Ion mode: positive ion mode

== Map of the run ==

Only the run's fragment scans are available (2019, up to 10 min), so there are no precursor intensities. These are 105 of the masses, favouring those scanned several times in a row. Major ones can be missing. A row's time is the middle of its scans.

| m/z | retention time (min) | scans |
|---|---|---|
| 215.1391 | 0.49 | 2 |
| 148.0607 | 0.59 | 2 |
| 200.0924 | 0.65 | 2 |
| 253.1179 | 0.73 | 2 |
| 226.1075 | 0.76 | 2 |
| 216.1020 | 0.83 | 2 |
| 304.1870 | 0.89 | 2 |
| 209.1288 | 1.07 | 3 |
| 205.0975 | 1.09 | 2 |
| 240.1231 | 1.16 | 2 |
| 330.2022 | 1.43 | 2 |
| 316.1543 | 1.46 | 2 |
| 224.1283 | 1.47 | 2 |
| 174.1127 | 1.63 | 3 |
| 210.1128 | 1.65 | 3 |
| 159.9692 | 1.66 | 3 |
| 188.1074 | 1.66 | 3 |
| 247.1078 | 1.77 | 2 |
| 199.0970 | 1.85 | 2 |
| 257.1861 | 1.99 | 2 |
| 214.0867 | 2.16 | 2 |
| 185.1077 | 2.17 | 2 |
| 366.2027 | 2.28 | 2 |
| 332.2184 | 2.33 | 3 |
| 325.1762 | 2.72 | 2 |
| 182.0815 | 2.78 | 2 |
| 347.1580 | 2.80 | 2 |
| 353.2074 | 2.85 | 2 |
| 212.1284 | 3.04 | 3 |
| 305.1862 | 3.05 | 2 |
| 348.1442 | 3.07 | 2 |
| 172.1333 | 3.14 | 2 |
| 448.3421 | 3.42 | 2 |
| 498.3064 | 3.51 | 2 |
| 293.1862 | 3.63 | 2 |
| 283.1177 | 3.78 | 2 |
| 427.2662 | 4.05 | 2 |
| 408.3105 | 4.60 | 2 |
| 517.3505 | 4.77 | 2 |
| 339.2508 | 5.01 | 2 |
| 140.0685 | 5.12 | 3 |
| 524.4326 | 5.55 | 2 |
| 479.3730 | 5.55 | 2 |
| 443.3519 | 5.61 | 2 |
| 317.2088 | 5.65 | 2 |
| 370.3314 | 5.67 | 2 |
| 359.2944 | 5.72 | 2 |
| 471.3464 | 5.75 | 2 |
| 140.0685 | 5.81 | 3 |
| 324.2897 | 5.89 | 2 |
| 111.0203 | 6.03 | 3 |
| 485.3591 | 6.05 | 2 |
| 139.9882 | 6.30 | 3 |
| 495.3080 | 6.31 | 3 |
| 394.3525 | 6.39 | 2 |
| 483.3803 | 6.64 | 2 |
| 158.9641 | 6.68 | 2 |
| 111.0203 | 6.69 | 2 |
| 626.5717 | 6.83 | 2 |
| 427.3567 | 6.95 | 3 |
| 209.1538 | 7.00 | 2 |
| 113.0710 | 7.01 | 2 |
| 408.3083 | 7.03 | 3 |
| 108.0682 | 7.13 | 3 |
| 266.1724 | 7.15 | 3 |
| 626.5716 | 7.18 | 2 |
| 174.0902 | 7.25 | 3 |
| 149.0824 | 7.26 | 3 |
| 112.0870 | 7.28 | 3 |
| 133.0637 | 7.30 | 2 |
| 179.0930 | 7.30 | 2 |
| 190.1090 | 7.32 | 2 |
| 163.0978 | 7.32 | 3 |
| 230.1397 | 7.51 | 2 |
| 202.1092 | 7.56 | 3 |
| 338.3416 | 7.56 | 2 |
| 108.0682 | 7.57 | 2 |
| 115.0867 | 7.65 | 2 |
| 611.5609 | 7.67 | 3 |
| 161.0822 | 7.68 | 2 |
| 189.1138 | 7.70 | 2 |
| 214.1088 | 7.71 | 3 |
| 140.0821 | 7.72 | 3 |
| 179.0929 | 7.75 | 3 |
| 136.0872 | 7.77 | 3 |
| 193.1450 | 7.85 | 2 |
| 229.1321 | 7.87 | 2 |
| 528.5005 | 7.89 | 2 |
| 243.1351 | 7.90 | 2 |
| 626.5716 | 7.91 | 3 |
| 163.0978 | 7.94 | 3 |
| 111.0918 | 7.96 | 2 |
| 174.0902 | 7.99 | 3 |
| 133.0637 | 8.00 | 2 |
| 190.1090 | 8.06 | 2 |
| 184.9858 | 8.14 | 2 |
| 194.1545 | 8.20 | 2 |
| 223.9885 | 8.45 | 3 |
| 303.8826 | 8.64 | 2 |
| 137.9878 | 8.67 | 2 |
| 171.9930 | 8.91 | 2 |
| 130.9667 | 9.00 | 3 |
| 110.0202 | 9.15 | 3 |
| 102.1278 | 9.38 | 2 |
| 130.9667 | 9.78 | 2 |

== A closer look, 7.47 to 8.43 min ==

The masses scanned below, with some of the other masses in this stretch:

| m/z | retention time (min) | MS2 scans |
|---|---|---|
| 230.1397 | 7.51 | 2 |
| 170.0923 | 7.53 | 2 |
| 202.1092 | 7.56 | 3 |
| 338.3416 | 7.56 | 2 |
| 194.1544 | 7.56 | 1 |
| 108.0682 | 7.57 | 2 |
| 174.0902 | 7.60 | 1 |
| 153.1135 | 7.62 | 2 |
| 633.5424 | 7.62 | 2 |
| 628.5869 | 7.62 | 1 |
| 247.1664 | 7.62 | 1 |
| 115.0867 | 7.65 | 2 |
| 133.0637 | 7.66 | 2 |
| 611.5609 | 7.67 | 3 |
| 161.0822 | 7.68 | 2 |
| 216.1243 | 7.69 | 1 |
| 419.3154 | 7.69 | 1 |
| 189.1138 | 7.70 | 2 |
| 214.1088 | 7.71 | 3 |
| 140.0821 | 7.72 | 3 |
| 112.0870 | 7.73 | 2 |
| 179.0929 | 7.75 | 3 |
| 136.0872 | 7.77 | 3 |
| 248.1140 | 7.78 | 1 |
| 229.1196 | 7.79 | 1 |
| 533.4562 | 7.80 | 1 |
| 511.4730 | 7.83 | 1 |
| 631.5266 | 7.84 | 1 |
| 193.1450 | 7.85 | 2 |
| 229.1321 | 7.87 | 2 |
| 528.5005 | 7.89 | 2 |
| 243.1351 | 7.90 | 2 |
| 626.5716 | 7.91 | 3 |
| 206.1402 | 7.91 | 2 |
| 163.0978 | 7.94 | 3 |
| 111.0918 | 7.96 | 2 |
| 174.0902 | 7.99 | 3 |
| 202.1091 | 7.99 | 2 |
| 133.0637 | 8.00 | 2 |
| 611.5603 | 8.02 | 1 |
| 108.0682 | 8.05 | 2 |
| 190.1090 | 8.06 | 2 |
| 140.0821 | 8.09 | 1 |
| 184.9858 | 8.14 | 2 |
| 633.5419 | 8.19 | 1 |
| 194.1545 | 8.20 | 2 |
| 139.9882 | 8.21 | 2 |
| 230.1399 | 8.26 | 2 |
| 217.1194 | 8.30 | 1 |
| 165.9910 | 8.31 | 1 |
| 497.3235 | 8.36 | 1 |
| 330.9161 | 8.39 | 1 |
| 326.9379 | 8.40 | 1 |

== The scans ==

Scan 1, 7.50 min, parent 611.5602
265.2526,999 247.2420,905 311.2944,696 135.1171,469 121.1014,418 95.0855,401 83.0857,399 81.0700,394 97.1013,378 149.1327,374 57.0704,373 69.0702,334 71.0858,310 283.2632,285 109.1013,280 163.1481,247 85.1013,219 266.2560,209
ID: Composition C38H75O5+; not identified further. This ion alone may not settle the call.
Peak formulas, by exact mass:
  m/z 311.2944 C20H39O2+
  m/z 283.2632 C18H35O2+
  m/z 265.2526 C18H33O+
  m/z 247.2420 C18H31+
  m/z 163.1481 C12H19+
  m/z 149.1327 C11H17+
  m/z 135.1171 C10H15+
  m/z 121.1014 C9H13+
  m/z 109.1013 C8H13+
  m/z 97.1013 C7H13+
  m/z 95.0855 C7H11+
  m/z 85.1013 C6H13+
  m/z 83.0857 C6H11+
  m/z 81.0700 C6H9+
  m/z 71.0858 C5H11+
  m/z 69.0702 C5H9+
  m/z 57.0704 C4H9+

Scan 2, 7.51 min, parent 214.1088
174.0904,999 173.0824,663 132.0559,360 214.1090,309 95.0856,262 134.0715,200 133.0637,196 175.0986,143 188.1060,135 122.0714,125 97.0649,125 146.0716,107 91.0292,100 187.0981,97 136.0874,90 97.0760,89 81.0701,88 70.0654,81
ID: Composition C11H12N5+; not identified further.
Peak formulas, by exact mass:
  m/z 214.1090 C11H12N5+ precursor
  m/z 188.1060 C10H12N4+•
  m/z 187.0981 C10H11N4+ (HCN lost)
  m/z 175.0986 C9H11N4+ (C2HN lost)
  m/z 174.0904 C9H10N4+•
  m/z 173.0824 C9H9N4+ (C2H3N lost)
  m/z 146.0716 C8H8N3+ (C3H4N2 lost)
  m/z 136.0874 C7H10N3+ (C4H2N2 lost)
  m/z 134.0715 C7H8N3+ (C4H4N2 lost)
  m/z 133.0637 C7H7N3+•
  m/z 132.0559 C7H6N3+ (C4H6N2 lost)
  m/z 122.0714 C6H8N3+ (C5H4N2 lost)
  m/z 97.0760 C5H9N2+
  m/z 91.0292 C5H3N2+
  m/z 81.0701 C6H9+
  m/z 70.0654 C4H8N+

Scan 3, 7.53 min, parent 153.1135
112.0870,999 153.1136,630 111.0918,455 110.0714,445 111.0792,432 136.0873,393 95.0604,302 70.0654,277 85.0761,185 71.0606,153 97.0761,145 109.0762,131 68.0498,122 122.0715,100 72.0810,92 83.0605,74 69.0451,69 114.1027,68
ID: Composition C7H13N4+; not identified further.
Peak formulas, by exact mass:
  m/z 153.1136 C7H13N4+ precursor
  m/z 136.0873 C7H10N3+ (NH3 lost)
  m/z 122.0715 C6H8N3+ (CH5N lost)
  m/z 114.1027 C5H12N3+ (C2HN lost)
  m/z 112.0870 C5H10N3+ (C2H3N lost)
  m/z 111.0918 C6H11N2+ (CH2N2 lost)
  m/z 110.0714 C5H8N3+ (C2H5N lost)
  m/z 109.0762 C6H9N2+ (CH4N2 lost)
  m/z 97.0761 C5H9N2+ (C2H4N2 lost)
  m/z 95.0604 C5H7N2+ (C2H6N2 lost)
  m/z 85.0761 C4H9N2+ (C3H4N2 lost)
  m/z 83.0605 C4H7N2+ (C3H6N2 lost)
  m/z 72.0810 C4H10N+ (C3H3N3 lost)
  m/z 71.0606 C3H7N2+ (C4H6N2 lost)
  m/z 70.0654 C4H8N+ (C3H5N3 lost)
  m/z 69.0451 C3H5N2+ (C4H8N2 lost)
  m/z 68.0498 C4H6N+ (C3H7N3 lost)

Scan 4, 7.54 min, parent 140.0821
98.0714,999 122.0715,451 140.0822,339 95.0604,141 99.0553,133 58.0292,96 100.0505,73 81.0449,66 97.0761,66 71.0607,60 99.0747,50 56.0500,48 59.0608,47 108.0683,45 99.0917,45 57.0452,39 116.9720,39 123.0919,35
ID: C6H10N3O+; most likely C6H9N3O as [M+H]+. No structure assigned.
Peak formulas, by exact mass:
  m/z 140.0822 C6H10N3O+ precursor
  m/z 122.0715 C6H8N3+ (H2O lost)
  m/z 100.0505 C3H6N3O+ (C3H4 lost)
  m/z 99.0553 C4H7N2O+ (C2H3N lost)
  m/z 98.0714 C4H8N3+ (C2H2O lost)
  m/z 97.0761 C5H9N2+ (HNCO lost)
  m/z 95.0604 C5H7N2+ (CH3NO lost)
  m/z 81.0449 C4H5N2+ (C2H5NO lost)
  m/z 71.0607 C3H7N2+ (C3H3NO lost)
  m/z 59.0608 C2H7N2+ (C4H3NO lost)
  m/z 58.0292 C2H4NO+ (C4H6N2 lost)
  m/z 56.0500 C3H6N+ (C3H4N2O lost)

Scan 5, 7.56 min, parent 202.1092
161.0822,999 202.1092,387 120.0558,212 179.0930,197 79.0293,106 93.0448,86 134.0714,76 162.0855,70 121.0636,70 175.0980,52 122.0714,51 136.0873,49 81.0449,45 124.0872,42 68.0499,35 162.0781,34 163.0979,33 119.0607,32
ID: Composition C10H12N5+; not identified further.
Peak formulas, by exact mass:
  m/z 202.1092 C10H12N5+ precursor
  m/z 175.0980 C9H11N4+ (HCN lost)
  m/z 161.0822 C8H9N4+ (C2H3N lost)
  m/z 136.0873 C7H10N3+ (C3H2N2 lost)
  m/z 134.0714 C7H8N3+ (C3H4N2 lost)
  m/z 124.0872 C6H10N3+ (C4H2N2 lost)
  m/z 122.0714 C6H8N3+ (C4H4N2 lost)
  m/z 120.0558 C6H6N3+ (C4H6N2 lost)
  m/z 93.0448 C5H5N2+
  m/z 81.0449 C4H5N2+
  m/z 79.0293 C4H3N2+

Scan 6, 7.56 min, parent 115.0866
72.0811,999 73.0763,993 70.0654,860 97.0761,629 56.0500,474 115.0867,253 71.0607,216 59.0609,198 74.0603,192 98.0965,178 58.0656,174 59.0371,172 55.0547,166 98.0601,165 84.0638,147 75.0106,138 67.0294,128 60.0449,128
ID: C5H11N2O+; most likely C5H10N2O as [M+H]+. No structure assigned.
Peak formulas, by exact mass:
  m/z 115.0867 C5H11N2O+ precursor
  m/z 98.0601 C5H8NO+ (NH3 lost)
  m/z 97.0761 C5H9N2+ (H2O lost)
  m/z 74.0603 C3H8NO+ (C2H3N lost)
  m/z 73.0763 C3H9N2+ (C2H2O lost)
  m/z 72.0811 C4H10N+ (HNCO lost)
  m/z 71.0607 C3H7N2+ (C2H4O lost)
  m/z 70.0654 C4H8N+ (CH3NO lost)
  m/z 67.0294 C3H3N2+
  m/z 60.0449 C2H6NO+ (C3H5N lost)
  m/z 59.0609 C2H7N2+ (C3H4O lost)
  m/z 58.0656 C3H8N+ (C2H3NO lost)
  m/z 56.0500 C3H6N+ (C2H5NO lost)
  m/z 55.0547 C4H7+ (CH4N2O lost)

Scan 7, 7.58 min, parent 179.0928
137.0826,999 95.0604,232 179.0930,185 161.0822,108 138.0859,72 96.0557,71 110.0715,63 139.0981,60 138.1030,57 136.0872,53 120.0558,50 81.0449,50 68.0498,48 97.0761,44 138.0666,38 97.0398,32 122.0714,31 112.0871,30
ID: Composition C8H11N4O+; not identified further.
Peak formulas, by exact mass:
  m/z 179.0930 C8H11N4O+ precursor
  m/z 161.0822 C8H9N4+ (H2O lost)
  m/z 137.0826 C6H9N4+ (C2H2O lost)
  m/z 136.0872 C7H10N3+ (HNCO lost)
  m/z 120.0558 C6H6N3+ (C2H5NO lost)
  m/z 110.0715 C5H8N3+ (C3H3NO lost)
  m/z 97.0761 C5H9N2+ (C3H2N2O lost)
  m/z 96.0557 C4H6N3+ (C4H5NO lost)
  m/z 95.0604 C5H7N2+ (C3H4N2O lost)
  m/z 81.0449 C4H5N2+ (C4H6N2O lost)
  m/z 68.0498 C4H6N+

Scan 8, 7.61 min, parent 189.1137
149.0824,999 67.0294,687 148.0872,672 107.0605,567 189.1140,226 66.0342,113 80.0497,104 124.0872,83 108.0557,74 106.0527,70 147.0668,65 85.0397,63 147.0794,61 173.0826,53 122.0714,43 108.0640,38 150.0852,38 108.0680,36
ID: Best ion formula, uncertain: C10H13N4+.
Peak formulas, by exact mass:
  m/z 189.1140 C10H13N4+ precursor
  m/z 173.0826 C9H9N4+ (CH4 lost)
  m/z 149.0824 C7H9N4+ (C3H4 lost)
  m/z 148.0872 C8H10N3+ (C2H3N lost)
  m/z 147.0668 C7H7N4+ (C3H6 lost)
  m/z 124.0872 C6H10N3+ (C4H3N lost)
  m/z 122.0714 C6H8N3+ (C4H5N lost)
  m/z 108.0557 C5H6N3+ (C5H7N lost)
  m/z 107.0605 C6H7N2+ (C4H6N2 lost)
  m/z 80.0497 C5H6N+
  m/z 67.0294 C3H3N2+
  m/z 66.0342 C4H4N+

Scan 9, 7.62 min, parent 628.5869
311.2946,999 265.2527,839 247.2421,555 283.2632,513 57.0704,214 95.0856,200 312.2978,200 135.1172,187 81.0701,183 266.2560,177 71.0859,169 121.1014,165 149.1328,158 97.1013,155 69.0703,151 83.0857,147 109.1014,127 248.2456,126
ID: [M+NH4]+ of C38H74O5; a weak lead is (18-ethoxy-18-oxooctadecan-7-yl) 12-hydroxyoctadecanoate, CCCCCCC(O)CCCCCCCCCCC(=O)OC(CCCCCC)CCCCCCCCCCC(=O)OCC or something close to it.
Ranked candidates for C38H74O5 [M+NH4]+:
  (18-ethoxy-18-oxooctadecan-7-yl) 12-hydroxyoctadecanoate, CCCCCCC(O)CCCCCCCCCCC(=O)OC(CCCCCC)CCCCCCCCCCC(=O)OCC (0.22)
  something else (0.78)
Peak formulas, by exact mass:
  m/z 311.2946 C20H39O2+
  m/z 283.2632 C18H35O2+
  m/z 265.2527 C18H33O+
  m/z 247.2421 C18H31+
  m/z 149.1328 C11H17+
  m/z 135.1172 C10H15+
  m/z 121.1014 C9H13+
  m/z 109.1014 C8H13+
  m/z 97.1013 C7H13+
  m/z 95.0856 C7H11+
  m/z 83.0857 C6H11+
  m/z 81.0701 C6H9+
  m/z 71.0859 C5H11+
  m/z 69.0703 C5H9+
  m/z 57.0704 C4H9+

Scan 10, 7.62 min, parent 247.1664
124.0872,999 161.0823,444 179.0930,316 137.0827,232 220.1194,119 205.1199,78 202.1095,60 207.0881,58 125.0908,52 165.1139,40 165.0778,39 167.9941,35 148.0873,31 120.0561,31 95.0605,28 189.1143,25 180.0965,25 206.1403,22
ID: Composition C12H19N6+; not identified further.
Peak formulas, by exact mass:
  m/z 205.1199 C9H13N6+ (C3H6 lost)
  m/z 202.1095 C10H12N5+ (C2H7N lost)
  m/z 165.1139 C8H13N4+ (C4H6N2 lost)
  m/z 161.0823 C8H9N4+ (C4H10N2 lost)
  m/z 137.0827 C6H9N4+
  m/z 124.0872 C6H10N3+

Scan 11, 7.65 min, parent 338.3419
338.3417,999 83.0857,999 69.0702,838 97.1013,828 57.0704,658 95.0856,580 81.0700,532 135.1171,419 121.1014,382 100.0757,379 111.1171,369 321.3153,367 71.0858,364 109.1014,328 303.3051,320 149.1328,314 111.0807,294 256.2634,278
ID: Lipid FA 22:1 amide (C22H43NO, [M+H]+), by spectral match.
Peak formulas, by exact mass:
  m/z 338.3417 C22H44NO+ precursor
  m/z 321.3153 C22H41O+ (NH3 lost)
  m/z 303.3051 C22H39+ (H2O + NH3 lost)
  m/z 149.1328 C11H17+
  m/z 135.1171 C10H15+
  m/z 121.1014 C9H13+
  m/z 111.1171 C8H15+
  m/z 111.0807 C7H11O+
  m/z 109.1014 C8H13+
  m/z 100.0757 C5H10NO+
  m/z 97.1013 C7H13+
  m/z 95.0856 C7H11+
  m/z 83.0857 C6H11+
  m/z 81.0700 C6H9+
  m/z 71.0858 C5H11+
  m/z 69.0702 C5H9+
  m/z 57.0704 C4H9+

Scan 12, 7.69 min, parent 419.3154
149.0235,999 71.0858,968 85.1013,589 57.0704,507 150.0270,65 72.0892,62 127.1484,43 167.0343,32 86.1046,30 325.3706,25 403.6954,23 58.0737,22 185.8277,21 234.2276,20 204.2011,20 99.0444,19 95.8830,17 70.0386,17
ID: Level 4: C26H42O4 | [M+H]+.
Peak formulas, by exact mass:
  m/z 149.0235 C8H5O3+
  m/z 127.1484 C9H19+
  m/z 85.1013 C6H13+
  m/z 71.0858 C5H11+
  m/z 57.0704 C4H9+

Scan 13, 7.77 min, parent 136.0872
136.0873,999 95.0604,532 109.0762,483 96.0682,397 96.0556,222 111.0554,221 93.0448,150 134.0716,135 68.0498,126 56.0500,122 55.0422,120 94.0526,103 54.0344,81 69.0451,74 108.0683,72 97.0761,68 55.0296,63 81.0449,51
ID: Composition C7H10N3+; not identified further.
Peak formulas, by exact mass:
  m/z 136.0873 C7H10N3+ precursor
  m/z 109.0762 C6H9N2+ (HCN lost)
  m/z 108.0683 C6H8N2+•
  m/z 97.0761 C5H9N2+ (C2HN lost)
  m/z 96.0556 C4H6N3+ (C3H4 lost)
  m/z 95.0604 C5H7N2+ (C2H3N lost)
  m/z 94.0526 C5H6N2+•
  m/z 93.0448 C5H5N2+ (C2H5N lost)
  m/z 81.0449 C4H5N2+ (C3H5N lost)
  m/z 69.0451 C3H5N2+ (C4H5N lost)
  m/z 68.0498 C4H6N+ (C3H4N2 lost)
  m/z 56.0500 C3H6N+ (C4H4N2 lost)
  m/z 55.0296 C2H3N2+ (C5H7N lost)
  m/z 54.0344 C3H4N+ (C4H6N2 lost)

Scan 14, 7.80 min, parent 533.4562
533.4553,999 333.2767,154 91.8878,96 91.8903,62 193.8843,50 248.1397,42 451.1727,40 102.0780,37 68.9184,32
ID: Best ion formula, uncertain: C32H62NaO4+. This ion alone may not settle the call.

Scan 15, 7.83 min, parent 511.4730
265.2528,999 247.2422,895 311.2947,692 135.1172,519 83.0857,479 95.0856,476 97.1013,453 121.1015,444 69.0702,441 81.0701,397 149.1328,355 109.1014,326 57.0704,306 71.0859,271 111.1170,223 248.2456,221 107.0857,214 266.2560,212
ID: Composition C32H63O4+; not identified further.
Peak formulas, by exact mass:
  m/z 311.2947 C20H39O2+
  m/z 265.2528 C18H33O+
  m/z 247.2422 C18H31+
  m/z 149.1328 C11H17+
  m/z 135.1172 C10H15+
  m/z 121.1015 C9H13+
  m/z 111.1170 C8H15+
  m/z 109.1014 C8H13+
  m/z 107.0857 C8H11+
  m/z 97.1013 C7H13+
  m/z 95.0856 C7H11+
  m/z 83.0857 C6H11+
  m/z 81.0701 C6H9+
  m/z 71.0859 C5H11+
  m/z 69.0702 C5H9+
  m/z 57.0704 C4H9+

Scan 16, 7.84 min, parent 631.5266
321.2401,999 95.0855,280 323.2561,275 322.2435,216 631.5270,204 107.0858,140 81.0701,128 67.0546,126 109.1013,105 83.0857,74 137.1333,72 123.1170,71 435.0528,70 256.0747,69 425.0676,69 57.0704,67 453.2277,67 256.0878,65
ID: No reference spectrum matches. No confident formula. Low-mass fragments fit 123.1170 C9H15+, 109.1013 C8H13+, 107.0858 C8H11+, 95.0855 C7H11+, 83.0857 C6H11+, 81.0701 C6H9+, 67.0546 C5H7+, 57.0704 C4H9+.

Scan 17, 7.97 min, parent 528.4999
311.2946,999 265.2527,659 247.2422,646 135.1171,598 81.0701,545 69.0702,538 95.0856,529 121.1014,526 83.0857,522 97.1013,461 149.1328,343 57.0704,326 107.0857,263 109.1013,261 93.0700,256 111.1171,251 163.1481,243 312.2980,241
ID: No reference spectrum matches. Ranked ion formulas (unconfirmed): C32H66NO4+, score 0.62. If right, neutral C32H62O4, [M+NH4]+. Assuming C32H66NO4+: fragment formulas: 311.2946 C20H39O2+, 265.2527 C18H33O+, 247.2422 C18H31+, 163.1481 C12H19+, 149.1328 C11H17+, 135.1171 C10H15+, 121.1014 C9H13+, 111.1171 C8H15+, 109.1013 C8H13+, 107.0857 C8H11+, 97.1013 C7H13+, 95.0856 C7H11+, 93.0700 C7H9+, 83.0857 C6H11+, 81.0701 C6H9+, 69.0702 C5H9+, 57.0704 C4H9+.

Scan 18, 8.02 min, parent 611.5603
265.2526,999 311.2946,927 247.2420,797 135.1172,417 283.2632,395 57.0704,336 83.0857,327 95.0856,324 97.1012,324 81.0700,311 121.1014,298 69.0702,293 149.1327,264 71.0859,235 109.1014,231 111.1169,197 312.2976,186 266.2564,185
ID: Best ion formula, uncertain: C38H75O5+.
Peak formulas, by exact mass:
  m/z 311.2946 C20H39O2+
  m/z 283.2632 C18H35O2+
  m/z 265.2526 C18H33O+
  m/z 247.2420 C18H31+
  m/z 149.1327 C11H17+
  m/z 135.1172 C10H15+
  m/z 121.1014 C9H13+
  m/z 111.1169 C8H15+
  m/z 109.1014 C8H13+
  m/z 97.1012 C7H13+
  m/z 95.0856 C7H11+
  m/z 83.0857 C6H11+
  m/z 81.0700 C6H9+
  m/z 71.0859 C5H11+
  m/z 69.0702 C5H9+
  m/z 57.0704 C4H9+

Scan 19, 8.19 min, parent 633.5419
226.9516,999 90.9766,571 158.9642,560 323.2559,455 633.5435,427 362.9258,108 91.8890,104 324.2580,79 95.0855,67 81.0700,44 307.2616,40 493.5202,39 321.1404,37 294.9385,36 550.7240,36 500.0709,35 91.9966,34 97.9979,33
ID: Likely inorganic or metal-containing ion.

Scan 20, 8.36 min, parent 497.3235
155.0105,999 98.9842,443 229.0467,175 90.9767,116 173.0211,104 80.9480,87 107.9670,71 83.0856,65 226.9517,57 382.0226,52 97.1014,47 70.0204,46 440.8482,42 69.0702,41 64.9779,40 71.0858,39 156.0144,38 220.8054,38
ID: Probably LPG O-18:1, C24H49O8P, as [M+H]+.
Peak formulas, by exact mass:
  m/z 229.0467 C6H14O7P+
  m/z 173.0211 C3H10O6P+
  m/z 155.0105 C3H8O5P+
  m/z 98.9842 H4O4P+
  m/z 97.1014 C7H13+
  m/z 83.0856 C6H11+
  m/z 69.0702 C5H9+

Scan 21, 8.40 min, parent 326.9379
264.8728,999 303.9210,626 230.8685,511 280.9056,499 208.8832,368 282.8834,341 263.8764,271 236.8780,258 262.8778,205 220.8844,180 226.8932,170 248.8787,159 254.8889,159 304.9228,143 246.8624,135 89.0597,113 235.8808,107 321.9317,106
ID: Likely inorganic or metal-containing ion.

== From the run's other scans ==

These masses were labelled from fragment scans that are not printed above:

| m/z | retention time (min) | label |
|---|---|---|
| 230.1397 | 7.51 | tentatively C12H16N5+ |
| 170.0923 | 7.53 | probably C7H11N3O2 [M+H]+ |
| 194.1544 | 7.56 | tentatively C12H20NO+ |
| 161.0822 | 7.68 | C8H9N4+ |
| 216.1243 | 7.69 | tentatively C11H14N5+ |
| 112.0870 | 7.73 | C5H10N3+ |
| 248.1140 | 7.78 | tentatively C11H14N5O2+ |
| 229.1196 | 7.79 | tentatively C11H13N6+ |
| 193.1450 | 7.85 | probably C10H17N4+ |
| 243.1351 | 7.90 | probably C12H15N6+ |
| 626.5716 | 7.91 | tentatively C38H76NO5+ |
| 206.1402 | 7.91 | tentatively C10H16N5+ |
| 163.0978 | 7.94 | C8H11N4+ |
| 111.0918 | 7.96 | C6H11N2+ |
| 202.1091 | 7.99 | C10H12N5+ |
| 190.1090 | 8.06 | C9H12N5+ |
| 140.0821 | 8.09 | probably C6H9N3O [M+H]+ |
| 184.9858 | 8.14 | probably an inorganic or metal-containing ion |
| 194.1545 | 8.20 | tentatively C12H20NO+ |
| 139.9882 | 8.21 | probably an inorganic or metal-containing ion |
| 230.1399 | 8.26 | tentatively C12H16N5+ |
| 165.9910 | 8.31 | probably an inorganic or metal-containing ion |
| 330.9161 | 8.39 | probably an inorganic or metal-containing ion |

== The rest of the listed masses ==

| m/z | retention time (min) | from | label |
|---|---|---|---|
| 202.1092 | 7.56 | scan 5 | C10H12N5+ |
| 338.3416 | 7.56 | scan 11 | putatively FA 22:1 amide, C22H43NO [M+H]+, usually a lab contaminant |
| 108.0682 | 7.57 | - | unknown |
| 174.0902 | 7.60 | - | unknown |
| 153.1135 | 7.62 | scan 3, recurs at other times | C7H13N4+ (perhaps background, or a peak's tail) |
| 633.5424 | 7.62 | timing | probably [M+Na]+ of the molecule that gives 628.5869 (C38H74O5) |
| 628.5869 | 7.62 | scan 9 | tentatively (18-ethoxy-18-oxooctadecan-7-yl) 12-hydroxyoctadecanoate or an isomer, C38H74O5 [M+NH4]+ |
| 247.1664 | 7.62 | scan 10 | C12H19N6+ |
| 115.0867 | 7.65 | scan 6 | probably C5H10N2O [M+H]+ |
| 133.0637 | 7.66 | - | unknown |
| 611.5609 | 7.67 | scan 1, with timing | probably [M+H]+ of the molecule that gives 628.5869 (C38H74O5) |
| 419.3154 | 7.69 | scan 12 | probably C26H42O4 [M+H]+ |
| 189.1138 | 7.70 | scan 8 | tentatively C10H13N4+ |
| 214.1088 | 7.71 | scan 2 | C11H12N5+ |
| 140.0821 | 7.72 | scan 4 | probably C6H9N3O [M+H]+ |
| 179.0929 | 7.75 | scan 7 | C8H11N4O+ |
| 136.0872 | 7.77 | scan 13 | C7H10N3+ |
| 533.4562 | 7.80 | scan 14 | tentatively C32H62NaO4+ |
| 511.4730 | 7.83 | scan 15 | C32H63O4+ |
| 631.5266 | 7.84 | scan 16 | unknown |
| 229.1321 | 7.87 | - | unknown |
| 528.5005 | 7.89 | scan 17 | unknown |
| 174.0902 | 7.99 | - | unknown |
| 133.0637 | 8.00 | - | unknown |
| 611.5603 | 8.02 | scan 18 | tentatively C38H75O5+ |
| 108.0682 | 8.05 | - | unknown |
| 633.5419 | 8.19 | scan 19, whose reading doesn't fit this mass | unknown |
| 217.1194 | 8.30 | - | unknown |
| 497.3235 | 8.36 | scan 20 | likely LPG O-18:1, C24H49O8P [M+H]+ |
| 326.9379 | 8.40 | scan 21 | probably an inorganic or metal-containing ion |

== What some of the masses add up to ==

- At 7.62 min, 3 masses probably come from one molecule, tentatively (18-ethoxy-18-oxooctadecan-7-yl) 12-hydroxyoctadecanoate or an isomer (C38H74O5): 628.5869 [M+NH4]+, 611.5609 [M+H]+ and 633.5424 [M+Na]+.